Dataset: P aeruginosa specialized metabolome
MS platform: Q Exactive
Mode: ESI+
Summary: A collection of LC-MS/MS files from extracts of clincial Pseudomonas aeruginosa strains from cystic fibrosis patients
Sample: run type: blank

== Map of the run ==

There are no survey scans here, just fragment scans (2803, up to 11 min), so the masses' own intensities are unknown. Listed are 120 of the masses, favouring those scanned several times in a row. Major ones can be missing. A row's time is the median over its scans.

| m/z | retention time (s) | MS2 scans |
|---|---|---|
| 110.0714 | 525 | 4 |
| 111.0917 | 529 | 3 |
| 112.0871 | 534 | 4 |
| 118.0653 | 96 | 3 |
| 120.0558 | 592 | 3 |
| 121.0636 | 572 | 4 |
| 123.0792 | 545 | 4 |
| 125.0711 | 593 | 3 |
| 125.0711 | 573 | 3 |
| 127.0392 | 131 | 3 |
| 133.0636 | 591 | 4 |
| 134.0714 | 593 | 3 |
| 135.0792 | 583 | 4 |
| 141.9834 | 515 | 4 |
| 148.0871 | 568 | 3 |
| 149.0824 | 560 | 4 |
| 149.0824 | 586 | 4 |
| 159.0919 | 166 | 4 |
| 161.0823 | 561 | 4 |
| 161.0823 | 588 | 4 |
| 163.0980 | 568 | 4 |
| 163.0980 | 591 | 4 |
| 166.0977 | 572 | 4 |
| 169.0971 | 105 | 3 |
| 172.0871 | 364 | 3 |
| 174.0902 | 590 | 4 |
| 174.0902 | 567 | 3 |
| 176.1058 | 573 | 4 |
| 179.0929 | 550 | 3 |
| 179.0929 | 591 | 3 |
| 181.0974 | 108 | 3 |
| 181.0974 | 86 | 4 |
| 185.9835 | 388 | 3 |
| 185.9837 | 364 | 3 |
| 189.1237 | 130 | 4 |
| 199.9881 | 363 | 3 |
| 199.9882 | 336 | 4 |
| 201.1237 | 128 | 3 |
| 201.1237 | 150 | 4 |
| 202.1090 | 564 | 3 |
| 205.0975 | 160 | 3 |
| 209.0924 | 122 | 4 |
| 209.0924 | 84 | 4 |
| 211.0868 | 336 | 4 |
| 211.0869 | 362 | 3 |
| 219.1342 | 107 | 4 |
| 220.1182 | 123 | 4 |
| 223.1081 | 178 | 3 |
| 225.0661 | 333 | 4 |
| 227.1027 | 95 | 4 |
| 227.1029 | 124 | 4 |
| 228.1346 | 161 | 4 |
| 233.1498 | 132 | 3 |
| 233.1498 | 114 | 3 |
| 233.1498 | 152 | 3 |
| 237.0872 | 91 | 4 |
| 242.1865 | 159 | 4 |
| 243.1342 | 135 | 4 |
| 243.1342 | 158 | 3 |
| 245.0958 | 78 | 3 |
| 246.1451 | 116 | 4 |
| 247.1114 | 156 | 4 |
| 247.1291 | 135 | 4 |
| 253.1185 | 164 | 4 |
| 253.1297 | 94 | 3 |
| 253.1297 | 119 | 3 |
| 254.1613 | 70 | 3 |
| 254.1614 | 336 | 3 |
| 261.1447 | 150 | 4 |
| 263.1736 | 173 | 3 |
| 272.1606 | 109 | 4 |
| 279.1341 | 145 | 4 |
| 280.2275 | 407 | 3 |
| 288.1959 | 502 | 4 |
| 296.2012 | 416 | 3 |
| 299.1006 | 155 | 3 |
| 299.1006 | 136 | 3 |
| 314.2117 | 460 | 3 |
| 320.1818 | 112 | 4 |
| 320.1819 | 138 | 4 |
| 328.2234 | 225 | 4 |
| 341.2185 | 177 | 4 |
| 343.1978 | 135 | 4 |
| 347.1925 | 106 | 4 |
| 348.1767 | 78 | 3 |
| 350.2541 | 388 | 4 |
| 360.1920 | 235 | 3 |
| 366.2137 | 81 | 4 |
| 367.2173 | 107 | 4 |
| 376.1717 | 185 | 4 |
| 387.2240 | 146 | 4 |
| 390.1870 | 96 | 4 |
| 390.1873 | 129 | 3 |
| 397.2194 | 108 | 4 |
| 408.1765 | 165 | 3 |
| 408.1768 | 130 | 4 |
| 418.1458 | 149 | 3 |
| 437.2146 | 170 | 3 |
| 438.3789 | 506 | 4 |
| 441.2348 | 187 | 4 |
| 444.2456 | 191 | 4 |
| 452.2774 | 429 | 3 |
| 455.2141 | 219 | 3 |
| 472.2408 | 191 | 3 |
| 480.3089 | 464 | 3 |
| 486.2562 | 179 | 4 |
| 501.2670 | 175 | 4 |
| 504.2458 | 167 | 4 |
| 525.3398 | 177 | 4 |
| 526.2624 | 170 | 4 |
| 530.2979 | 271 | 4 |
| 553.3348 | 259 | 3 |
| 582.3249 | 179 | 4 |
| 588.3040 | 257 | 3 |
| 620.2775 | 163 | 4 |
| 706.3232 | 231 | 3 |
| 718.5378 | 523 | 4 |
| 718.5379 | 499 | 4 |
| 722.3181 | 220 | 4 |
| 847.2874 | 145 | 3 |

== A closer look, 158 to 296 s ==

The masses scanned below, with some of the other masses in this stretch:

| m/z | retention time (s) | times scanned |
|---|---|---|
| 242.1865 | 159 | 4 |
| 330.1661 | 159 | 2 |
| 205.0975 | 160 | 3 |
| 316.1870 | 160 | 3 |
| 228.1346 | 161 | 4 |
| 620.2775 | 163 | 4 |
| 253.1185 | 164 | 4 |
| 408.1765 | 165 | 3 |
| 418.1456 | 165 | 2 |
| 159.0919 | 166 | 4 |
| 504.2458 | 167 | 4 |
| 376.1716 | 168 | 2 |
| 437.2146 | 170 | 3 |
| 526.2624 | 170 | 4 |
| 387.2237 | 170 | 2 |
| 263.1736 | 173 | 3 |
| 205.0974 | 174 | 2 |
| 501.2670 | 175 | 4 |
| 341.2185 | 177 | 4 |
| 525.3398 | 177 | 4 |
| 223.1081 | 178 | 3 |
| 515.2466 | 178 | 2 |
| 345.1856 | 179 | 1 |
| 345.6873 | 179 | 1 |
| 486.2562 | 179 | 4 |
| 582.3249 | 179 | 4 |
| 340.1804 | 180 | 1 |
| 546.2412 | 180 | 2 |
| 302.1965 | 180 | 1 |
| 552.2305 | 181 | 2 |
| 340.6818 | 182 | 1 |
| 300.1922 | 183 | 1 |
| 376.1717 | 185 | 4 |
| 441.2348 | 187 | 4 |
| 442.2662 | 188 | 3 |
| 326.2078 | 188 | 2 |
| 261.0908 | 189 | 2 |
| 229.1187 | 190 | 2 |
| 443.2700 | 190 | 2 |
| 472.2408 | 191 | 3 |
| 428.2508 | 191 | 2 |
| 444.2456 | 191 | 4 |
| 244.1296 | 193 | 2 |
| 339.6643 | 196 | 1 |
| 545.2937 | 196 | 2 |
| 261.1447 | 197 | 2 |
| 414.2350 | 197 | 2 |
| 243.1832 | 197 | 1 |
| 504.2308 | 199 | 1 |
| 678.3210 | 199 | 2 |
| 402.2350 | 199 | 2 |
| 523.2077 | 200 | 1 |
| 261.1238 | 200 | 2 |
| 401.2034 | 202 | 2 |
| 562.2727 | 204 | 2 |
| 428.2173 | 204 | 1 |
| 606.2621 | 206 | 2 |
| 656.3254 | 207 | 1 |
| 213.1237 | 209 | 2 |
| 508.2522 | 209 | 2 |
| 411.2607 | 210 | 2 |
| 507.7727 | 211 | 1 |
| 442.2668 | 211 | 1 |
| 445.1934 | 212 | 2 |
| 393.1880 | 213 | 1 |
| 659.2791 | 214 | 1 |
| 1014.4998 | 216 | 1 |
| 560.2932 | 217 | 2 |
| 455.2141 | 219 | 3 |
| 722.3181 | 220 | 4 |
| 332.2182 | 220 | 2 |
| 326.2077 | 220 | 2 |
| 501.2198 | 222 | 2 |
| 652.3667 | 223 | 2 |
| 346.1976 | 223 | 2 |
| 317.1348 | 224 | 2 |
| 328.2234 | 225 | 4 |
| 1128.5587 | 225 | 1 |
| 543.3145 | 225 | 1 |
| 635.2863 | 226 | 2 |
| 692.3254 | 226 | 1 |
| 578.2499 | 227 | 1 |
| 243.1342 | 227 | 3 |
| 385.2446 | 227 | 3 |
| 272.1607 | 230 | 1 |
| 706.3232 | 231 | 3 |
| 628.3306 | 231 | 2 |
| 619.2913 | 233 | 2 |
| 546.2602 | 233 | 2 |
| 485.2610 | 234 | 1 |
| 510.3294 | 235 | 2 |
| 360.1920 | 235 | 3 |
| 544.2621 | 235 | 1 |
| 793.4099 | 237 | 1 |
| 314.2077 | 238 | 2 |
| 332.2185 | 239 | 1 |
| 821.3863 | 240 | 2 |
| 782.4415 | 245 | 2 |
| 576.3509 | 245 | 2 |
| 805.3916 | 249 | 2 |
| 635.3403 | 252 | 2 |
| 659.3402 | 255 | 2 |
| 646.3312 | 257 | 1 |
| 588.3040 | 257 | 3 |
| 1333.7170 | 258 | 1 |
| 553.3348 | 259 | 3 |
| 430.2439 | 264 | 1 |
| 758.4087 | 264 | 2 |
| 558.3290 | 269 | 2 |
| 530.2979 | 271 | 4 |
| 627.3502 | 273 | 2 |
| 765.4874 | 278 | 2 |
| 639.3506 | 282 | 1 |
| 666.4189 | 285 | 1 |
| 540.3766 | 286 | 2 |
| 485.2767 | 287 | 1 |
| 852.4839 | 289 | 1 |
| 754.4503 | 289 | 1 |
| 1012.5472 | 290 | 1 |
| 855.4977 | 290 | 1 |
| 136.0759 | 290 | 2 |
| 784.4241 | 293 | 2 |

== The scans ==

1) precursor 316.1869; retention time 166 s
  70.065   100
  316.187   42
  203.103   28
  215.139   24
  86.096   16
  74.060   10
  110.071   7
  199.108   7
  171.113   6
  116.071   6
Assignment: Tentatively Ile-Pro-Ser, CCC(C)C(N)C(=O)N1CCCC1C(=O)NC(CO)C(=O)O or a related isomer (C14H25N3O5, [M+H]+). (p = 0.51).
Annotated peaks:
316.187 precursor
215.139 C10H19N2O3+
203.103 C8H15N2O4+
199.108 C9H15N2O3+
171.113 C8H15N2O2+
116.071 C5H10NO2+
110.071 C5H8N3+
86.096 C5H12N+
74.060 C3H8NO+
70.065 C4H8N+

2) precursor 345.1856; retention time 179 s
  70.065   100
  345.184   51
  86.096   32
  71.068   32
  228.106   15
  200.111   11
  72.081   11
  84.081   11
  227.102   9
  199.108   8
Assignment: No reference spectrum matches. No formula scored well. Low-mass fragments fit 86.096 C5H12N+, 84.081 C5H10N+, 72.081 C4H10N+, 70.065 C4H8N+.

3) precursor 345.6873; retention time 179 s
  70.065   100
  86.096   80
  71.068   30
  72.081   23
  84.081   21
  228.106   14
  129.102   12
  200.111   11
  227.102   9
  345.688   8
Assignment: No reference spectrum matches. No formula scored well. Low-mass fragments fit 129.102 C6H13N2O+, 86.096 C5H12N+, 84.081 C5H10N+, 72.081 C4H10N+, 70.065 C4H8N+.

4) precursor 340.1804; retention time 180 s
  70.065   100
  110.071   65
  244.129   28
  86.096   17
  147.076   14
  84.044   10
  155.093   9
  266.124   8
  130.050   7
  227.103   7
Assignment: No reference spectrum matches. No formula scored well. Low-mass fragments fit 155.093 C6H11N4O+, 130.050 C5H8NO3+, 110.071 C5H8N3+, 86.096 C5H12N+, 84.044 C4H6NO+, 70.065 C4H8N+.

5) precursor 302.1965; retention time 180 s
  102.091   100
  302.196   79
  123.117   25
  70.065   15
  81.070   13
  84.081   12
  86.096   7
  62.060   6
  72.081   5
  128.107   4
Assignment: Tentatively CC1(C)CC(OC(=O)CCC(=O)O)CC(C)(C)N1CCO (C15H27NO5, [M+H]+). (p = 0.62).
Ranked candidates for C15H27NO5 [M+H]+:
CC1(C)CC(OC(=O)CCC(=O)O)CC(C)(C)N1CCO: 0.62
CC1(C)CC(O)CC(C)(C)N1CCOC(=O)CCC(=O)O: 0.05
CCON1C(C)(C)CC(OC(=O)CCC(=O)O)CC1(C)C: 0.04
CC(O)N1C(C)(C)CC(OC(=O)CCC(=O)O)CC1(C)C: 0.03
not listed: 0.26
Annotated peaks:
302.196 precursor
128.107 C7H14NO+
123.117 C9H15+
102.091 C5H12NO+
86.096 C5H12N+
84.081 C5H10N+
81.070 C6H9+
72.081 C4H10N+
70.065 C4H8N+
62.060 C2H8NO+

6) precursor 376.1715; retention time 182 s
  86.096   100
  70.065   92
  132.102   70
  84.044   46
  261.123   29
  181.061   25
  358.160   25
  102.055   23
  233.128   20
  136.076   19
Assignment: Tentatively Glu-Asp-Ile, CCC(C)C(NC(=O)C(CC(=O)O)NC(=O)C(N)CCC(=O)O)C(=O)O or a related isomer (C15H25N3O8, [M+H]+). (p = 0.52).
Ranked candidates for C15H25N3O8 [M+H]+:
Glu-Asp-Ile, CCC(C)C(NC(=O)C(CC(=O)O)NC(=O)C(N)CCC(=O)O)C(=O)O: 0.26
Glu-Asp-Leu, CC(C)CC(NC(=O)C(CC(=O)O)NC(=O)C(N)CCC(=O)O)C(=O)O: 0.05
not listed: 0.69
Annotated peaks:
358.160 C15H24N3O7+ (loss of H2O)
261.123 C14H17N2O3+
233.128 C13H17N2O2+
181.061 C8H9N2O3+
136.076 C8H10NO+
132.102 C6H14NO2+
102.055 C4H8NO2+
86.096 C5H12N+
84.044 C4H6NO+
70.065 C4H8N+

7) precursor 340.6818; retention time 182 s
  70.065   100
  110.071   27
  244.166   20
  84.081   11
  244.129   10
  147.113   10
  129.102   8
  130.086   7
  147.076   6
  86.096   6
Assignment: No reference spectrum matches. No formula scored well. Low-mass fragments fit 130.086 C6H12NO2+, 129.102 C6H13N2O+, 110.071 C5H8N3+, 86.096 C5H12N+, 84.081 C5H10N+, 70.065 C4H8N+.

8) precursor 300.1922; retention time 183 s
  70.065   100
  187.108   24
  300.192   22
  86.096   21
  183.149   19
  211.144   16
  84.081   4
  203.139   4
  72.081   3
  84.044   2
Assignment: Ion C14H26N3O4+, likely [M+H]+ of C14H25N3O4; structure open. (p = 0.99).
Ranked candidates for C14H25N3O4 [M+H]+:
Ile-Pro-Ala, CCC(C)C(N)C(=O)N1CCCC1C(=O)NC(C)C(=O)O: 0.16
Leu-Pro-Ala, CC(C)CC(N)C(=O)N1CCCC1C(=O)NC(C)C(=O)O: 0.11
not listed: 0.73
Annotated peaks:
300.192 precursor
211.144 C11H19N2O2+ (loss of C3H7NO2)
187.108 C8H15N2O3+
183.149 C10H19N2O+
86.096 C5H12N+
84.081 C5H10N+
70.065 C4H8N+

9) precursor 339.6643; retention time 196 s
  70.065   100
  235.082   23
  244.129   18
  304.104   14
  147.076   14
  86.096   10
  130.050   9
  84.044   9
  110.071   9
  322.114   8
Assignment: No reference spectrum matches. No formula scored well. Low-mass fragments fit 130.050 C5H8NO3+, 110.071 C5H8N3+, 86.096 C5H12N+, 84.044 C4H6NO+, 70.065 C4H8N+.

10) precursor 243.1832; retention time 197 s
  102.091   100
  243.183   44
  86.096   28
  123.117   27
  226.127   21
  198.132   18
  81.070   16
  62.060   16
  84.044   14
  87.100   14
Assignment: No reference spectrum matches. No formula scored well. Low-mass fragments fit 123.117 C9H15+, 102.091 C5H12NO+, 86.096 C5H12N+, 84.044 C4H6NO+, 81.070 C6H9+, 62.060 C2H8NO+.

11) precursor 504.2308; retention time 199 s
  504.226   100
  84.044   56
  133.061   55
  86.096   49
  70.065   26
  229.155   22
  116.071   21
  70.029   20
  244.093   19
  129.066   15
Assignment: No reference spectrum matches. Tentative formulas, best first: C20H34N5O10+, score 0.13. Low-mass fragments fit 129.066 C5H9N2O2+, 116.071 C5H10NO2+, 86.096 C5H12N+, 84.044 C4H6NO+, 70.065 C4H8N+, 70.029 C3H4NO+.

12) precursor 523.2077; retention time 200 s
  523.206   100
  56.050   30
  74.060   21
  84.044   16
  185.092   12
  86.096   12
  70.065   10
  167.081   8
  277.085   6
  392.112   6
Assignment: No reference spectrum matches. Tentative formulas, best first: C28H31N2O8+, score 0.72. The first would be C28H30N2O8 as [M+H]+. Under C28H31N2O8+: assigned product ions: 392.112 C22H18NO6+, 277.085 C18H13O3+, 185.092 C8H13N2O3+, 167.081 C8H11N2O2+, 86.096 C5H12N+, 84.044 C4H6NO+, 74.060 C3H8NO+, 70.065 C4H8N+, 56.050 C3H6N+.

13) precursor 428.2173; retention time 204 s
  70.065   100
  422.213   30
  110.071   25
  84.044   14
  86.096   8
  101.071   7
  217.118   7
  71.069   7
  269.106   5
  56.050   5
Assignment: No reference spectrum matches. No formula scored well. Low-mass fragments fit 110.071 C5H8N3+, 101.071 C4H9N2O+, 86.096 C5H12N+, 84.044 C4H6NO+, 70.065 C4H8N+, 56.050 C3H6N+.

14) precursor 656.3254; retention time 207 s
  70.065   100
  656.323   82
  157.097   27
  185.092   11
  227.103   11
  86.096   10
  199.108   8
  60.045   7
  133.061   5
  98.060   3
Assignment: Tentatively CCC(C)C(NC(=O)C(CCC(=O)O)NC(=O)C1CCCN1C(=O)C1CCCN1C(=O)C(N)CO)C(=O)NC(CC(N)=O)C(=O)O or a related isomer (C28H45N7O11, [M+H]+). (p = 0.52). Likely class: Polypeptides.
Ranked candidates for C28H45N7O11 [M+H]+:
CCC(C)C(NC(=O)C(CCC(=O)O)NC(=O)C1CCCN1C(=O)C1CCCN1C(=O)C(N)CO)C(=O)NC(CC(N)=O)C(=O)O: 0.18
CC(C)CC(NC(=O)C(CCC(=O)O)NC(=O)C1CCCN1C(=O)C1CCCN1C(=O)C(N)CO)C(=O)NC(CC(N)=O)C(=O)O (in silico): 0.03
not listed: 0.79
Annotated peaks:
656.323 precursor
227.103 C10H15N2O4+
199.108 C9H15N2O3+
185.092 C8H13N2O3+
157.097 C7H13N2O2+
133.061 C4H9N2O3+
86.096 C5H12N+
70.065 C4H8N+
60.045 C2H6NO+

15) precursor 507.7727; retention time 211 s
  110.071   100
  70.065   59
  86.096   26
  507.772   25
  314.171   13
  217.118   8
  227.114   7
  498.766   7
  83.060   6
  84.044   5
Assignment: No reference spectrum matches. No formula scored well. Low-mass fragments fit 110.071 C5H8N3+, 86.096 C5H12N+, 84.044 C4H6NO+, 83.060 C4H7N2+, 70.065 C4H8N+.

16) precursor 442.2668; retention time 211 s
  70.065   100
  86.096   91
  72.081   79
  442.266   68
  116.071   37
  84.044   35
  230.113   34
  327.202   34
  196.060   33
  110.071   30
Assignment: Tentatively Pro-Pro, O=C(O)C1CCCN1C(=O)C1CCCN1 or a related isomer (C10H16N2O3, [2M+NH4]+). Another ion of the same compound would help confirm this. (p = 0.52).
Annotated peaks:
442.266 precursor
327.202 C15H27N4O4+
230.113 C9H16N3O4+
196.060 C9H10NO4+
116.071 C5H10NO2+
110.071 C5H8N3+
86.096 C5H12N+
84.044 C4H6NO+
72.081 C4H10N+
70.065 C4H8N+

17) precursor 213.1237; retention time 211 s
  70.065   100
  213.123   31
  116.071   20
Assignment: Comes out with scan 16, and the two masses fit one molecule, C10H16N2O3, as [2M+NH4]+ there and [M+H]+ here. Likely Pro-Pro, O=C(O)C1CCCN1C(=O)C1CCCN1 or a close isomer (C10H16N2O3, [M+H]+). (p = 0.75).
Annotated peaks:
213.123 precursor
116.071 C5H10NO2+ (loss of C5H7NO)
70.065 C4H8N+

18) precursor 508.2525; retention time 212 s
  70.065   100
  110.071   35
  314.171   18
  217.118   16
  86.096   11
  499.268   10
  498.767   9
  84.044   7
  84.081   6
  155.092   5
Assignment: Ion C22H34N7O7+, likely [M+H]+ of C22H33N7O7; structure open. This scan alone may not settle the call. (p = 0.85).
Ranked candidates for C22H33N7O7 [M+H]+:
CCC(C)C(NC(=O)CNC(=O)C1CCC(=O)N1)C(=O)NC(Cc1cnc[nH]1)C(=O)NC(C)C(=O)O (in silico): 0.17
not listed: 0.83
Annotated peaks:
314.171 C14H24N3O5+
217.118 C9H17N2O4+
155.092 C6H11N4O+
110.071 C5H8N3+
86.096 C5H12N+
84.081 C5H10N+
84.044 C4H6NO+
70.065 C4H8N+

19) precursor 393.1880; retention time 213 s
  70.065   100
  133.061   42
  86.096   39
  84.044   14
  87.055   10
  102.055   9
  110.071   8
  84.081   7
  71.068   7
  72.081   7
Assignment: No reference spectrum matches. Tentative formulas, best first: C17H33N2O4S2+, score 0.12; C16H29N2O9+, score 0.09. Low-mass fragments fit 110.071 C5H8N3+, 102.055 C4H8NO2+, 87.055 C3H7N2O+, 86.096 C5H12N+, 84.081 C5H10N+, 84.044 C4H6NO+, 72.081 C4H10N+, 70.065 C4H8N+.

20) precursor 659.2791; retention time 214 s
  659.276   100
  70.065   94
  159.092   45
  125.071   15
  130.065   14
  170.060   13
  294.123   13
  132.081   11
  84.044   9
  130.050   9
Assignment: Likely NC(=O)CCC(NC(=O)C(CC(=O)O)NC(=O)C(Cc1c[nH]c2ccccc12)NC(=O)C1CCCN1C(=O)C(N)CC(N)=O)C(=O)O or a close isomer (C29H38N8O10, [M+H]+). (p = 0.74).
Annotated peaks:
659.276 precursor
294.123 C17H16N3O2+
170.060 C11H8NO+
159.092 C10H11N2+
132.081 C9H10N+
130.065 C9H8N+
130.050 C5H8NO3+
125.071 C6H9N2O+
84.044 C4H6NO+
70.065 C4H8N+

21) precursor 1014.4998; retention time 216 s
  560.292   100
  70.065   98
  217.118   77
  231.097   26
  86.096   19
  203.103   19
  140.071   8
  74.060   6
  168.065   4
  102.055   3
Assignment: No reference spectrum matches. No formula scored well. Low-mass fragments fit 140.071 C7H10NO2+, 86.096 C5H12N+, 74.060 C3H8NO+, 70.065 C4H8N+.

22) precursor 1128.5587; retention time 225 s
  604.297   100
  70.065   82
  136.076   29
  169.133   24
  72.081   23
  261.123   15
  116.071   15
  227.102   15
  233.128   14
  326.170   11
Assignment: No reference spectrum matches. No formula scored well. Low-mass fragments fit 169.133 C9H17N2O+, 136.076 C8H10NO+, 116.071 C5H10NO2+, 72.081 C4H10N+, 70.065 C4H8N+.

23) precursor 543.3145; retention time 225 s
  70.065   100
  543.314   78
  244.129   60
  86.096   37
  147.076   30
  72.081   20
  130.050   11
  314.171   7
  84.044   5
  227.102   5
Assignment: Tentatively CCC(C)C(NC(=O)C(CO)NC(=O)C(N)C(C)C)C(=O)N1CCCC1C(=O)NC(CCC(N)=O)C(=O)O or a related isomer (C24H42N6O8, [M+H]+). (p = 0.51).
Annotated peaks:
543.314 precursor
314.171 C14H24N3O5+
244.129 C10H18N3O4+
227.102 C10H15N2O4+
147.076 C5H11N2O3+
130.050 C5H8NO3+
86.096 C5H12N+
84.044 C4H6NO+
72.081 C4H10N+
70.065 C4H8N+

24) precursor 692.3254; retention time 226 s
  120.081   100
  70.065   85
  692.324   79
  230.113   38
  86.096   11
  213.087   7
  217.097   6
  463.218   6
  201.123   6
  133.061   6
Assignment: Ion C31H46N7O11+, likely [M+H]+ of C31H45N7O11; structure open. (p = 0.85).
Ranked candidates for C31H45N7O11 [M+H]+:
CCC(C)C(NC(=O)C(CC(=O)O)NC(=O)C(CO)NC(=O)C(N)Cc1ccccc1)C(=O)N1CCCC1C(=O)NC(CC(N)=O)C(=O)O (in silico): 0.16
not listed: 0.84
Annotated peaks:
692.324 precursor
230.113 C9H16N3O4+
217.097 C12H13N2O2+
213.087 C9H13N2O4+
201.123 C9H17N2O3+
133.061 C4H9N2O3+
120.081 C8H10N+
86.096 C5H12N+
70.065 C4H8N+

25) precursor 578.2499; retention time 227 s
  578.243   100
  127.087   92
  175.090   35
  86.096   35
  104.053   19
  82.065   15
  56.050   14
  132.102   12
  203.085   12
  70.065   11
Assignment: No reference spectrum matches. Tentative formulas, best first: C23H40N5O10S+, score 0.19. Low-mass fragments fit 132.102 C6H14NO2+, 127.087 C6H11N2O+, 86.096 C5H12N+, 82.065 C5H8N+, 70.065 C4H8N+, 56.050 C3H6N+.

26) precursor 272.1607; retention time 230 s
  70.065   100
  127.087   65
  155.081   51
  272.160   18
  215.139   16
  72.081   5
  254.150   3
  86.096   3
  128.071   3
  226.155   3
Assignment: Tentatively Gly-Pro-Val, CC(C)C(NC(=O)C1CCCN1C(=O)CN)C(=O)O or a related isomer (C12H21N3O4, [M+H]+). (p = 0.68).
Annotated peaks:
272.160 precursor
215.139 C10H19N2O3+ (loss of C2H3NO)
155.081 C7H11N2O2+
127.087 C6H11N2O+
72.081 C4H10N+
70.065 C4H8N+

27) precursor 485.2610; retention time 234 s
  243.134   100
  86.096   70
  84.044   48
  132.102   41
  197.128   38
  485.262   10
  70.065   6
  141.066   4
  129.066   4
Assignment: Ion formula probably C22H37N4O8+. (p = 0.90).
Annotated peaks:
485.262 precursor
243.134 C11H19N2O4+
197.128 C10H17N2O2+
141.066 C6H9N2O2+
132.102 C6H14NO2+
86.096 C5H12N+
84.044 C4H6NO+
70.065 C4H8N+

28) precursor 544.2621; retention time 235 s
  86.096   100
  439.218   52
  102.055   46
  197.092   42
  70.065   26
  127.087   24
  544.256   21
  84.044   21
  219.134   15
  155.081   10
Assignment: Ion formula probably C23H38N5O10+. (p = 0.77).
Annotated peaks:
544.256 precursor
439.218 C20H31N4O7+
219.134 C9H19N2O4+
197.092 C9H13N2O3+
155.081 C7H11N2O2+
127.087 C6H11N2O+
102.055 C4H8NO2+
86.096 C5H12N+
84.044 C4H6NO+
70.065 C4H8N+

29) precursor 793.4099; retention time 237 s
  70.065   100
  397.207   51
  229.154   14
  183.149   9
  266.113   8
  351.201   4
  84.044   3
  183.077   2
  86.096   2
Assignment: Ion C36H57N8O12+, likely [2M+H]+ of C18H28N4O6; structure open. Another ion of the same compound would help confirm this. (p = 0.72).
Annotated peaks:
351.201 C16H31O8+
266.113 C12H16N3O4+
229.154 C11H21N2O3+
183.149 C10H19N2O+
70.065 C4H8N+

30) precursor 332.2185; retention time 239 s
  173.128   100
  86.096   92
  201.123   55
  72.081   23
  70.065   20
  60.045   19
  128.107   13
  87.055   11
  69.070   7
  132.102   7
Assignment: Ion C15H30N3O5+, likely [M+H]+ of C15H29N3O5; structure open. (p = 0.97).
Ranked candidates for C15H29N3O5 [M+H]+:
Ser-Ile-Ile, CCC(C)C(NC(=O)C(NC(=O)C(N)CO)C(C)CC)C(=O)O: 0.16
Ser-Ile-Leu, CCC(C)C(NC(=O)C(N)CO)C(=O)NC(CC(C)C)C(=O)O: 0.10
Ser-Leu-Leu, CC(C)CC(NC(=O)C(CC(C)C)NC(=O)C(N)CO)C(=O)O: 0.04
Ser-Leu-Ile, CCC(C)C(NC(=O)C(CC(C)C)NC(=O)C(N)CO)C(=O)O: 0.04
not listed: 0.66
Annotated peaks:
201.123 C9H17N2O3+
173.128 C8H17N2O2+
132.102 C6H14NO2+
128.107 C7H14NO+
87.055 C3H7N2O+
86.096 C5H12N+
72.081 C4H10N+
70.065 C4H8N+
69.070 C5H9+
60.045 C2H6NO+

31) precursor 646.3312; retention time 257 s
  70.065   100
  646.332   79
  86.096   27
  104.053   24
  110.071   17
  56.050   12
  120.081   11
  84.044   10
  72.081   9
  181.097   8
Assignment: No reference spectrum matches. No formula scored well. Low-mass fragments fit 120.081 C8H10N+, 110.071 C5H8N3+, 86.096 C5H12N+, 84.044 C4H6NO+, 72.081 C4H10N+, 70.065 C4H8N+, 56.050 C3H6N+.

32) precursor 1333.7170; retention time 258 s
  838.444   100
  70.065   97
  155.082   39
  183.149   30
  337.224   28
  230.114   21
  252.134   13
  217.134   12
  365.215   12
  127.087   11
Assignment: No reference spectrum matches. No formula scored well. Low-mass fragments fit 155.082 C7H11N2O2+, 127.087 C6H11N2O+, 70.065 C4H8N+.

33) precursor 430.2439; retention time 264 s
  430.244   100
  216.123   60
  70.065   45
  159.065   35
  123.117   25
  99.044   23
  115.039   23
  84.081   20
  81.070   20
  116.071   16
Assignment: Ion formula probably C21H36NO8+. (p = 0.58).
Ranked candidates for C21H35NO8 [M+H]+:
CC1(C)CC(OC(=O)CCCC(=O)O)CC(C)(C)N1CCOC(=O)CCCC(=O)O (in silico): 0.14
not listed: 0.86
Annotated peaks:
430.244 precursor
216.123 C10H18NO4+
159.065 C7H11O4+
123.117 C9H15+
116.071 C5H10NO2+
115.039 C5H7O3+
99.044 C5H7O2+
84.081 C5H10N+
81.070 C6H9+
70.065 C4H8N+

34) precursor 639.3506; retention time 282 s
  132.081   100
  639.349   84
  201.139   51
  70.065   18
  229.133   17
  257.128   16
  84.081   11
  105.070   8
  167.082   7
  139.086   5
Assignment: The ion is C33H47N6O7+. (p = 0.98).
Annotated peaks:
639.349 precursor
257.128 C15H17N2O2+
229.133 C14H17N2O+
201.139 C13H17N2+
167.082 C8H11N2O2+
139.086 C7H11N2O+
132.081 C9H10N+
105.070 C8H9+
84.081 C5H10N+
70.065 C4H8N+

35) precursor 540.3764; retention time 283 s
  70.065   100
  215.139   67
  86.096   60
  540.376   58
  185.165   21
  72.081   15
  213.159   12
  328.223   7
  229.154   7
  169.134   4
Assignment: Ion C27H50N5O6+, likely [M+H]+ of C27H49N5O6; structure open. (p = 0.98).
Annotated peaks:
540.376 precursor
328.223 C16H30N3O4+
229.154 C11H21N2O3+
215.139 C10H19N2O3+
213.159 C11H21N2O2+
185.165 C10H21N2O+
169.134 C9H17N2O+
86.096 C5H12N+
72.081 C4H10N+
70.065 C4H8N+

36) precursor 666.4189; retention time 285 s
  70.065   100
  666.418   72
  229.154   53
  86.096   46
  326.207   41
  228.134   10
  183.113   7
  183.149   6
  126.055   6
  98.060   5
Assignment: Ion formula probably C32H56N7O8+. (p = 0.73).
Annotated peaks:
666.418 precursor
326.207 C16H28N3O4+
229.154 C11H21N2O3+
228.134 C10H18N3O3+
183.149 C10H19N2O+
183.113 C9H15N2O2+
126.055 C6H8NO2+
98.060 C5H8NO+
86.096 C5H12N+
70.065 C4H8N+

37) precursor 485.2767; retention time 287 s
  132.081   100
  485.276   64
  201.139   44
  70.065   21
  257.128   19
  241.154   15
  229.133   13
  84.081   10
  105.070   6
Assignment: The ion is C26H37N4O5+. (p = 0.92).
Annotated peaks:
485.276 precursor
257.128 C15H17N2O2+
241.154 C12H21N2O3+
229.133 C14H17N2O+
201.139 C13H17N2+
132.081 C9H10N+
105.070 C8H9+
84.081 C5H10N+
70.065 C4H8N+

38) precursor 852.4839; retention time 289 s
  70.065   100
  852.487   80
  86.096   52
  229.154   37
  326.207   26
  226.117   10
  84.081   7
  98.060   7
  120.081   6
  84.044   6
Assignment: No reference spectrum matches. No formula scored well. Low-mass fragments fit 120.081 C8H10N+, 98.060 C5H8NO+, 86.096 C5H12N+, 84.081 C5H10N+, 84.044 C4H6NO+, 70.065 C4H8N+.

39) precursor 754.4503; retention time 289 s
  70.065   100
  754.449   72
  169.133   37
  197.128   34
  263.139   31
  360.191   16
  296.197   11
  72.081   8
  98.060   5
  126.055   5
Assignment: The ion is C39H60N7O8+. (p = 0.99).
Annotated peaks:
754.449 precursor
360.191 C19H26N3O4+
296.197 C15H26N3O3+
263.139 C14H19N2O3+
197.128 C10H17N2O2+
169.133 C9H17N2O+
126.055 C6H8NO2+
98.060 C5H8NO+
72.081 C4H10N+
70.065 C4H8N+

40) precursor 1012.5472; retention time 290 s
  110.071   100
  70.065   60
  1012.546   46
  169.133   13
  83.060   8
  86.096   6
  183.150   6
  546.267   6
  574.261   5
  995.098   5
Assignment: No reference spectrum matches. No formula scored well. Low-mass fragments fit 169.133 C9H17N2O+, 110.071 C5H8N3+, 86.096 C5H12N+, 83.060 C4H7N2+, 70.065 C4H8N+.

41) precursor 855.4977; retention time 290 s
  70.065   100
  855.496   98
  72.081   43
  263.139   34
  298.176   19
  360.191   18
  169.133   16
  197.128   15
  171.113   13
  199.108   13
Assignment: Tentatively CC(C)C(NC(=O)C(NC(=O)C1CCCN1C(=O)C(N)C(C)O)C(C)C)C(=O)NC(C(=O)N1CCCC1C(=O)N1CCCC1C(=O)NC(Cc1ccccc1)C(=O)O)C(C)C or a related isomer (C43H66N8O10, [M+H]+). (p = 0.50). Likely class: Polypeptides.
Annotated peaks:
855.496 precursor
360.191 C19H26N3O4+
298.176 C14H24N3O4+
263.139 C14H19N2O3+
199.108 C9H15N2O3+
197.128 C10H17N2O2+
171.113 C8H15N2O2+
169.133 C9H17N2O+
72.081 C4H10N+
70.065 C4H8N+

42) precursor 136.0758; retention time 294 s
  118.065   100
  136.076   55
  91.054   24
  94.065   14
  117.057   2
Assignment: The ion is C8H10NO+. (p = 1.00).
Annotated peaks:
136.076 precursor
118.065 C8H8N+ (loss of H2O)
94.065 C6H8N+ (loss of C2H2O)
91.054 C7H7+ (loss of CH3NO)

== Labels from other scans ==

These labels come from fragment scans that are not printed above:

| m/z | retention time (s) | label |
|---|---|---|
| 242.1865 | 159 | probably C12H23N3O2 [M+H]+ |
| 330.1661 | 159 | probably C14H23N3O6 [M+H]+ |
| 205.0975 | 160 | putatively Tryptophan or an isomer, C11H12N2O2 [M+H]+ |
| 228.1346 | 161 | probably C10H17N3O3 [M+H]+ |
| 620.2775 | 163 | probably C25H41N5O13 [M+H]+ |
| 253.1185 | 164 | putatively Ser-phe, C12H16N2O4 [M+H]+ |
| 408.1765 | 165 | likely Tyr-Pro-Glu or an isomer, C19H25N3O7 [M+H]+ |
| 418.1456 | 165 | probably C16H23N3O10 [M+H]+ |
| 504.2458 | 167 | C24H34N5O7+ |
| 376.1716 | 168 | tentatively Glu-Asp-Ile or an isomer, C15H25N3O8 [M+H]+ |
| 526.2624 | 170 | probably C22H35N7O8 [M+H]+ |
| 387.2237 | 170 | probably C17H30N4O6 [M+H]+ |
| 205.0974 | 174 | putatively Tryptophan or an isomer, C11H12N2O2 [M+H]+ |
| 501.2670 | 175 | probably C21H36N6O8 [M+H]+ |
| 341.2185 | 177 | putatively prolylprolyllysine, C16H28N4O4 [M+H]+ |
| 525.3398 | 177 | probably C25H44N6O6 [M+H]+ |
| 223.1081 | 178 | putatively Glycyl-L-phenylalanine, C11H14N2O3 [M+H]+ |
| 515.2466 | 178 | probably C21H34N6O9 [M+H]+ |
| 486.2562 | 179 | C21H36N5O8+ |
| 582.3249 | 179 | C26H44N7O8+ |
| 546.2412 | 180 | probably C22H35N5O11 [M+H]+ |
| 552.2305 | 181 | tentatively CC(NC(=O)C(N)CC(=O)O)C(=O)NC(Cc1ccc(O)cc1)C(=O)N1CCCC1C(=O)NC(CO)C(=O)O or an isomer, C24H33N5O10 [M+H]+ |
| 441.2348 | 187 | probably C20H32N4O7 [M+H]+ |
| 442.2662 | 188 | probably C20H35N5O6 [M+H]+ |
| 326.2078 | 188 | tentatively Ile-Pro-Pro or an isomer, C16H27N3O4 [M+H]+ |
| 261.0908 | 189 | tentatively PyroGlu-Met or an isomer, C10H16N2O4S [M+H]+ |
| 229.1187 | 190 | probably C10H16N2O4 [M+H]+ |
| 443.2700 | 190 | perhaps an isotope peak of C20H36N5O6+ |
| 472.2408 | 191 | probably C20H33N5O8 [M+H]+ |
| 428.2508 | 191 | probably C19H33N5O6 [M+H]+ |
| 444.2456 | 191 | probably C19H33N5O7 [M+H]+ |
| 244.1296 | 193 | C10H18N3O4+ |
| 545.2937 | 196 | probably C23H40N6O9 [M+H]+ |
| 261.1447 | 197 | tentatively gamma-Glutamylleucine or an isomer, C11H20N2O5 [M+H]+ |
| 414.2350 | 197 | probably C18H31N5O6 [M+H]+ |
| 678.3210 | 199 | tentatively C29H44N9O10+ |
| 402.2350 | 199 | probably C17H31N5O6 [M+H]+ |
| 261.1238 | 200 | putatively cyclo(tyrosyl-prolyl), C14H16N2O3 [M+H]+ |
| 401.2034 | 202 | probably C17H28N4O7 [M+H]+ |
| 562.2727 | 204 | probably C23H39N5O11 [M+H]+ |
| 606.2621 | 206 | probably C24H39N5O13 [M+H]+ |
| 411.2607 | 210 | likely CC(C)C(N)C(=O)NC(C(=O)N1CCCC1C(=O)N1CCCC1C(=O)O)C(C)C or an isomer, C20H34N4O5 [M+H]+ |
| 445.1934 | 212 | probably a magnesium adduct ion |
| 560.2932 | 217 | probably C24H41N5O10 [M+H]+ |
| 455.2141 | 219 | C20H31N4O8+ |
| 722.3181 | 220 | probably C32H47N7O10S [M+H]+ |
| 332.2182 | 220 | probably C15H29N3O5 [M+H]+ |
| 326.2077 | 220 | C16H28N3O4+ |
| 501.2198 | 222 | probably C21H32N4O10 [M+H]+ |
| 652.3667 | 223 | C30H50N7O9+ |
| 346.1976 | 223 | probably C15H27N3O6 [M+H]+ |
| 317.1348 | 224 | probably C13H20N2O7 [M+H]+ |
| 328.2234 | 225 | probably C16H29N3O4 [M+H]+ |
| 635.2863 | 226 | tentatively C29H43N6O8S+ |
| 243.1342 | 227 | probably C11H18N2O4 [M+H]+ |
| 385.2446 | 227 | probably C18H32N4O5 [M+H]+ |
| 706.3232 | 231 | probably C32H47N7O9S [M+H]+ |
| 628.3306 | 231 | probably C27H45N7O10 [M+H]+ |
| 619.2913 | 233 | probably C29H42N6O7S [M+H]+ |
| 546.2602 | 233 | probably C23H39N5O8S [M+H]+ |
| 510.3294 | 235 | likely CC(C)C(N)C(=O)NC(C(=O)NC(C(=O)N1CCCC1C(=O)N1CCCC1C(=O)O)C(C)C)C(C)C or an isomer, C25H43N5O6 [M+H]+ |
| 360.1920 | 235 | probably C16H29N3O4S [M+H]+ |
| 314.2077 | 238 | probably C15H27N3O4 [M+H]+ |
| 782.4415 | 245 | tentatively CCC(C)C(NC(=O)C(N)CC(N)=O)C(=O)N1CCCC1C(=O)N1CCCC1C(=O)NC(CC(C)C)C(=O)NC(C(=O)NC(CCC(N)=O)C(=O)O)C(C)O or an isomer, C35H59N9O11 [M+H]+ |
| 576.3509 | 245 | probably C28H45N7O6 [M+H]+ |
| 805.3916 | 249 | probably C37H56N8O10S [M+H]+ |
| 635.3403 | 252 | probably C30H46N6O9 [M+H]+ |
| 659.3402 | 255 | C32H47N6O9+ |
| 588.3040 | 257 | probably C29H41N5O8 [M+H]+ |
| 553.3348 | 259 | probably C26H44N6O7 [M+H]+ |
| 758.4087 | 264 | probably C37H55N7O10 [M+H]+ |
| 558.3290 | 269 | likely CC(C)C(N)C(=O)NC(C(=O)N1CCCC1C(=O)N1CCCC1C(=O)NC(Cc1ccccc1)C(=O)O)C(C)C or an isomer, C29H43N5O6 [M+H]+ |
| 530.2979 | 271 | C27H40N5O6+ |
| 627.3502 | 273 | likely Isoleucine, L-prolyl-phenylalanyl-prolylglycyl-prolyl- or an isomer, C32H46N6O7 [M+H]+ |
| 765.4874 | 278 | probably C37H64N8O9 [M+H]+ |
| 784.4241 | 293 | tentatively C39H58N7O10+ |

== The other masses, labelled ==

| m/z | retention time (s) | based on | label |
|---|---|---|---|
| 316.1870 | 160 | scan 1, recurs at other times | tentatively Ile-Pro-Ser or an isomer, C14H25N3O5 [M+H]+ (perhaps background, or a peak's tail) |
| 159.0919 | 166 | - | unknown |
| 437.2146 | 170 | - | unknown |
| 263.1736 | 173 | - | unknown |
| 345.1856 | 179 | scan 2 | unknown |
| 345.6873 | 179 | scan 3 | unknown |
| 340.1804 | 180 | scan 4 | unknown |
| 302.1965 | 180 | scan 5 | tentatively CC1(C)CC(OC(=O)CCC(=O)O)CC(C)(C)N1CCO, C15H27NO5 [M+H]+, usually a lab contaminant |
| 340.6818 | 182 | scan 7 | unknown |
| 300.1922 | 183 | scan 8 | probably C14H25N3O4 [M+H]+ |
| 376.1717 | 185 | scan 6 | tentatively Glu-Asp-Ile or an isomer, C15H25N3O8 [M+H]+ |
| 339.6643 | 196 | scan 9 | unknown |
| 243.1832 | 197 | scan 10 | unknown |
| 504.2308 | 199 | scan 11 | unknown |
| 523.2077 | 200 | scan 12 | unknown |
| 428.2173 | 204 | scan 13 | unknown |
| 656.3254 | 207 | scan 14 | tentatively CCC(C)C(NC(=O)C(CCC(=O)O)NC(=O)C1CCCN1C(=O)C1CCCN1C(=O)C(N)CO)C(=O)NC(CC(N)=O)C(=O)O or an isomer, C28H45N7O11 [M+H]+ |
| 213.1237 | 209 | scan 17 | likely Pro-Pro or an isomer, C10H16N2O3 [M+H]+ |
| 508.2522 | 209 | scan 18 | probably C22H33N7O7 [M+H]+ |
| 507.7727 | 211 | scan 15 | unknown |
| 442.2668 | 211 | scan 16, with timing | probably [2M+NH4]+ of the molecule that gives 213.1237 (likely Pro-Pro or an isomer) |
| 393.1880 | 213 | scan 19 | unknown |
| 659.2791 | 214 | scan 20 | likely NC(=O)CCC(NC(=O)C(CC(=O)O)NC(=O)C(Cc1c[nH]c2ccccc12)NC(=O)C1CCCN1C(=O)C(N)CC(N)=O)C(=O)O or an isomer, C29H38N8O10 [M+H]+ |
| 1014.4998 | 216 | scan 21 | unknown |
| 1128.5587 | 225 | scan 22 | unknown |
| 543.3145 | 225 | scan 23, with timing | tentatively CCC(C)C(NC(=O)C(CO)NC(=O)C(N)C(C)C)C(=O)N1CCCC1C(=O)NC(CCC(N)=O)C(=O)O or an isomer, C24H42N6O8 [M+H]+, though it may just be [2M+H]+ of the molecule that gives 272.1607 (tentatively Gly-Pro-Val or an isomer) |
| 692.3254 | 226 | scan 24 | probably C31H45N7O11 [M+H]+ |
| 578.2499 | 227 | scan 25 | unknown |
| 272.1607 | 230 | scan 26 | tentatively Gly-Pro-Val or an isomer, C12H21N3O4 [M+H]+ |
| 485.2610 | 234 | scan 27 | tentatively C22H37N4O8+ |
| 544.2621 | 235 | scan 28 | tentatively C23H38N5O10+ |
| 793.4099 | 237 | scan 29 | probably C18H28N4O6 [2M+H]+ |
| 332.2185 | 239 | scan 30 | probably C15H29N3O5 [M+H]+ |
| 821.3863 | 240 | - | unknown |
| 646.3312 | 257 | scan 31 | unknown |
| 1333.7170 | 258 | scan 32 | unknown |
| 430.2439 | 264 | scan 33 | tentatively C21H36NO8+ |
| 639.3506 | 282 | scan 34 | C33H47N6O7+ |
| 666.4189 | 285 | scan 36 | tentatively C32H56N7O8+ |
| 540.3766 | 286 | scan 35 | probably C27H49N5O6 [M+H]+ |
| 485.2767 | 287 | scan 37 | C26H37N4O5+ |
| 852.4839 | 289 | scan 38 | unknown |
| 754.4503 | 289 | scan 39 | C39H60N7O8+ |
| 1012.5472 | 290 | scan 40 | unknown |
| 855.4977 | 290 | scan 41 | tentatively CC(C)C(NC(=O)C(NC(=O)C1CCCN1C(=O)C(N)C(C)O)C(C)C)C(=O)NC(C(=O)N1CCCC1C(=O)N1CCCC1C(=O)NC(Cc1ccccc1)C(=O)O)C(C)C or an isomer, C43H66N8O10 [M+H]+ |
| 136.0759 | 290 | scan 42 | C8H10NO+ |

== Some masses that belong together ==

- At 209 s, 2 masses probably come from one molecule, likely Pro-Pro or an isomer (C10H16N2O3): 213.1237 [M+H]+ and 442.2668 [2M+NH4]+.